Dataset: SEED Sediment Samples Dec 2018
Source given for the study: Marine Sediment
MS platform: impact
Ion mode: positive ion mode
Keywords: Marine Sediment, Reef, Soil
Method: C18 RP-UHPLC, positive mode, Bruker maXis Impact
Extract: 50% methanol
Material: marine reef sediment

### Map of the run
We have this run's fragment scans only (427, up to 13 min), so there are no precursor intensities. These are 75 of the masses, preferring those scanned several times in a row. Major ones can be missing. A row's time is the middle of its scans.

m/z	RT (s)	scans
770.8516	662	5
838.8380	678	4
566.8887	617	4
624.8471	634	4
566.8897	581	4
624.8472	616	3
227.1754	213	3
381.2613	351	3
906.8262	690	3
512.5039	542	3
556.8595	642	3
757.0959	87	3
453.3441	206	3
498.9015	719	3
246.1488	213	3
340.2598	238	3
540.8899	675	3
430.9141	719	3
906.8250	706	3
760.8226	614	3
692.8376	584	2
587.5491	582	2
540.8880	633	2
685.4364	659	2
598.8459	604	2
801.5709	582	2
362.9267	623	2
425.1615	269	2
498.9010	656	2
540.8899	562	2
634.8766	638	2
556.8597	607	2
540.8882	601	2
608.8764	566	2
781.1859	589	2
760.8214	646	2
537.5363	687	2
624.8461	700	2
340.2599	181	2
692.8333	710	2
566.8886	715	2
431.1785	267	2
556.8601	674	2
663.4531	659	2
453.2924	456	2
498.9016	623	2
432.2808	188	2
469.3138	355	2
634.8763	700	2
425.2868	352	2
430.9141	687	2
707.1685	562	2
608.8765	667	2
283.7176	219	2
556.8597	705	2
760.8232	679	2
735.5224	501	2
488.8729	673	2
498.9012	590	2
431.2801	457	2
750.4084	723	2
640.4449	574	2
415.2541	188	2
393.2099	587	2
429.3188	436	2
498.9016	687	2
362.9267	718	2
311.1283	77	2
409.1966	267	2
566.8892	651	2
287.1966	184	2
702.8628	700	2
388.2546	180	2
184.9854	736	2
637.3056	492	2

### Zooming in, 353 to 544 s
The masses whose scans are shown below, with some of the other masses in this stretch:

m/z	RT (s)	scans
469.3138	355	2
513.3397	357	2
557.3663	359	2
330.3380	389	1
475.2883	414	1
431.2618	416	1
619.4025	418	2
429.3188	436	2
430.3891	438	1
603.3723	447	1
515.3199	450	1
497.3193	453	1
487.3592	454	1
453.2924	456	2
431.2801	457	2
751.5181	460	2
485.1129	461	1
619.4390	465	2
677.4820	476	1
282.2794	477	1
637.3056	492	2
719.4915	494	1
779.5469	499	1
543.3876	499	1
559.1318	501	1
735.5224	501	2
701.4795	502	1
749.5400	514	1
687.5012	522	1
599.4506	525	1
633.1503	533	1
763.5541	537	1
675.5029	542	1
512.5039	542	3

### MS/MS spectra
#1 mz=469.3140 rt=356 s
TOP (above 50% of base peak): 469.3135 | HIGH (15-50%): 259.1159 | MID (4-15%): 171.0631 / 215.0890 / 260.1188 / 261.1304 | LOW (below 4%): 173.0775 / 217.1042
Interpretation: Candidate ion formulas, none certain: C24H46NaO7+ 0.54. Top candidate: [M+Na]+ of C24H46O7. Under C24H46NaO7+: assigned ions: 259.1159 C10H20NaO6+, 215.0890 C8H16NaO5+. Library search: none.

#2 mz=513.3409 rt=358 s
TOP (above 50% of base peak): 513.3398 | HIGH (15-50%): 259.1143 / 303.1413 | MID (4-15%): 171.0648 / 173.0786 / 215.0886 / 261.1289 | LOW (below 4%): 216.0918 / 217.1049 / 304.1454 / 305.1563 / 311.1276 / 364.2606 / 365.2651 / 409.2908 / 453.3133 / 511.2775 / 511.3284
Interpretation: Fragment formulas: 303.1413 C12H24NaO7+, 259.1143 C10H20NaO6+. Likely formula C26H50O8 ([M+Na]+, ion C26H50NaO8+). Confidence 0.75.

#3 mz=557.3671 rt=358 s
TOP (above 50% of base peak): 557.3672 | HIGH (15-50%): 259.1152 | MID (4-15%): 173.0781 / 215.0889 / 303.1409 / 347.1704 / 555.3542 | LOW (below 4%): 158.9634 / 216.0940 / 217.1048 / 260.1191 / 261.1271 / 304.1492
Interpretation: Assigned ions: 347.1704 C16H27O8+, 303.1409 C12H24NaO7+, 259.1152 C10H20NaO6+, 217.1048 C8H18NaO5+, 215.0889 C8H16NaO5+, 173.0781 C6H14NaO4+. Ion formula probably C28H54NaO9+. Confidence 0.68.

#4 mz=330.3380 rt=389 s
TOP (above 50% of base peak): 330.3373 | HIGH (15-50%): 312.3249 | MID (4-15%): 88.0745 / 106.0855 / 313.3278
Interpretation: Ion formula probably C20H44NO2+. A better scan would help confirm this. Confidence 0.90.
Chance of each structure for C20H40O2 [M+NH4]+:
- 28% eicosanoate, CCCCCCCCCCCCCCCCCCCC(=O)O
- 72% other

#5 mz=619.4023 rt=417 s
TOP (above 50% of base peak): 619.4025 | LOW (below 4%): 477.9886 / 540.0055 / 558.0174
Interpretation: Ion formula probably C30H60NaO11+. A better scan would help confirm this.

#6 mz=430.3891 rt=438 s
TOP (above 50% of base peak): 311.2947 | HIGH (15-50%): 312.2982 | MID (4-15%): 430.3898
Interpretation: [M]+ of C25H52NO4; a weak lead is bis(2-hydroxyethyl)-methyl-(2-octadecanoyloxyethyl)azanium, CCCCCCCCCCCCCCCCCC(=O)OCC[N+](C)(CCO)CCO or something close to it. Confidence 0.62.

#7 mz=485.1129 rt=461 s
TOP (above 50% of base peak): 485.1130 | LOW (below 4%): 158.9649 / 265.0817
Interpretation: Ion formula probably C23H21F3N2NaO3S+. This ion alone may not settle the call. Confidence 0.85.

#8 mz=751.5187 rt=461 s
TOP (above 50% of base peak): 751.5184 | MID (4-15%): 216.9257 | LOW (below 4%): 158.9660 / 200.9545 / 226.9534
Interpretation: Ion formula probably C37H76NaO13+. This ion alone may not settle the call.

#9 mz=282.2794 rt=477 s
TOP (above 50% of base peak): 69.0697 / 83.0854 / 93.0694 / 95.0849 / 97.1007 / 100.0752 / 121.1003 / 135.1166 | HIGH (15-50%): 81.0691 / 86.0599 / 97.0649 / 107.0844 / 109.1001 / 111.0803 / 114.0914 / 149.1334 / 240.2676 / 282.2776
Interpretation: Mass differences fit C2H2O to 240.2676. Assigned product ions: 135.1166 C10H15+, 121.1003 C9H13+, 97.1007 C7H13+, 95.0849 C7H11+, 93.0694 C7H9+, 83.0854 C6H11+. A weak lead: FA 18:1 amide, C18H35NO, [M+H]+. Confidence 0.51.

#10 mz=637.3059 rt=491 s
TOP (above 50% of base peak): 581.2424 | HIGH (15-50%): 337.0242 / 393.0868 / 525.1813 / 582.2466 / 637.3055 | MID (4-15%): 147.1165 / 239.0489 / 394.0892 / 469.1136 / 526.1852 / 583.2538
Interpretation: Mass differences fit C4H8 to 581.2424. Assigned product ions: 581.2424 C29H43O8P2+, 525.1813 C25H35O8P2+, 393.0868 C15H23O8P2+, 337.0242 C11H15O8P2+, 147.1165 C11H15+. Ion formula probably C33H51O8P2+. Confidence 0.58.
Chance of each structure for C33H50O8P2 [M+H]+:
- 47% CC(C)(C)c1ccc(OP2(=O)OCC3(CO2)COP(=O)(Oc2ccc(C(C)(C)C)cc2C(C)(C)C)OC3)c(C(C)(C)C)c1
- 53% other

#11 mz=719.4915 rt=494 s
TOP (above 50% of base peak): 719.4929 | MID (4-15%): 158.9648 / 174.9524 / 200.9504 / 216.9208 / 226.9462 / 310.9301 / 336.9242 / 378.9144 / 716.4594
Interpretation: Ion formula probably C36H72NaO12+. This ion alone may not settle the call.

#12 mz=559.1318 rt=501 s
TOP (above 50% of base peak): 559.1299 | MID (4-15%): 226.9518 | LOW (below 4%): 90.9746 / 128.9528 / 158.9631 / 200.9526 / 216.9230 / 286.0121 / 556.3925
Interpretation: Reads as siloxane background ion. A better scan would help confirm this. Confidence 0.93.

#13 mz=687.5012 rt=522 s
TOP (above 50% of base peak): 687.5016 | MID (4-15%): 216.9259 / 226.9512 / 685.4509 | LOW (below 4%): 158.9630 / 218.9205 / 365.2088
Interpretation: Reads as inorganic or metal-containing ion. Confidence 0.80.

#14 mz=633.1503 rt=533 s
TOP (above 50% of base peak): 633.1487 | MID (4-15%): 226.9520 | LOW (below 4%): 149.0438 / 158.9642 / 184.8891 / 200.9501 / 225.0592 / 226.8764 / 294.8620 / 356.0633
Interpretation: Ion formula probably C33H31Cl2N4O3S+. A better scan would help confirm this. Confidence 0.63.
Chance of each structure for C33H30Cl2N4O3S [M+H]+:
- 7% Cc1cc(C)c(C2C(C#N)=C(N)N(c3ccc(Cl)c([N+](=O)[O-])c3)C3=C2C(=O)CC(C)(C)C3)cc1CSc1ccc(Cl)cc1
- 4% Cc1cc(CSc2ccc(Cl)cc2)c(C)c(C2C(C#N)=C(N)N(c3cc([N+](=O)[O-])ccc3Cl)C3=C2C(=O)CC(C)(C)C3)c1
- 3% Cc1cc(C)c(C2C(C#N)=C(N)N(c3cc([N+](=O)[O-])ccc3Cl)C3=C2C(=O)CC(C)(C)C3)cc1CSc1ccc(Cl)cc1
- 3% Cc1cc(C)c(C2C(C#N)=C(N)N(c3ccc(Cl)cc3[N+](=O)[O-])C3=C2C(=O)CC(C)(C)C3)cc1CSc1ccc(Cl)cc1
- 83% other

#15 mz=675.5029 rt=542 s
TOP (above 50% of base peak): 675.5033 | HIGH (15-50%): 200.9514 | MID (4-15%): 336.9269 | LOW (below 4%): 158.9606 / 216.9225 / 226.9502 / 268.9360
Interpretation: Reads as inorganic or metal-containing ion. Confidence 0.80.

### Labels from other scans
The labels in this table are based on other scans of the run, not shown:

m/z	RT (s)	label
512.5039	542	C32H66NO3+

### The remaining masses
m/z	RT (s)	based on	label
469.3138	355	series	likely a PEG-type polymer or detergent, one of a series with steps of C2H4O
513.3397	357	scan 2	probably C26H50O8 [M+Na]+, in a PEG-type series, so probably a contaminant
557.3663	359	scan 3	tentatively C28H54NaO9+, in a PEG-type series, so probably a contaminant
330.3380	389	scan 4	tentatively C20H44NO2+
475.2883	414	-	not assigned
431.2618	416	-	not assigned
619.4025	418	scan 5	tentatively C30H60NaO11+
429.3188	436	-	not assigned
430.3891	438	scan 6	tentatively bis(2-hydroxyethyl)-methyl-(2-octadecanoyloxyethyl)azanium or an isomer, C25H52NO4 [M]+, usually a lab contaminant
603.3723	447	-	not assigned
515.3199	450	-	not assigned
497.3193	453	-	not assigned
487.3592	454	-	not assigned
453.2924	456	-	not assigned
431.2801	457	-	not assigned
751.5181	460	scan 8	tentatively C37H76NaO13+
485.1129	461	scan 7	tentatively C23H21F3N2NaO3S+
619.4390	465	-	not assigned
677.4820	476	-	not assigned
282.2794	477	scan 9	tentatively FA 18:1 amide, C18H35NO [M+H]+, usually a lab contaminant
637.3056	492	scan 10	tentatively C33H51O8P2+
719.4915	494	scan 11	tentatively C36H72NaO12+
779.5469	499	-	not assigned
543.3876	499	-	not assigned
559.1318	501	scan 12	probably a siloxane background ion
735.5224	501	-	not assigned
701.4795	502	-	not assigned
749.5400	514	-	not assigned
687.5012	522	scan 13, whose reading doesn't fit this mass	not assigned
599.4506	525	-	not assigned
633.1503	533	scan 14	tentatively C33H31Cl2N4O3S+
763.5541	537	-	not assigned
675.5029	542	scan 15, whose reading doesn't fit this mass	not assigned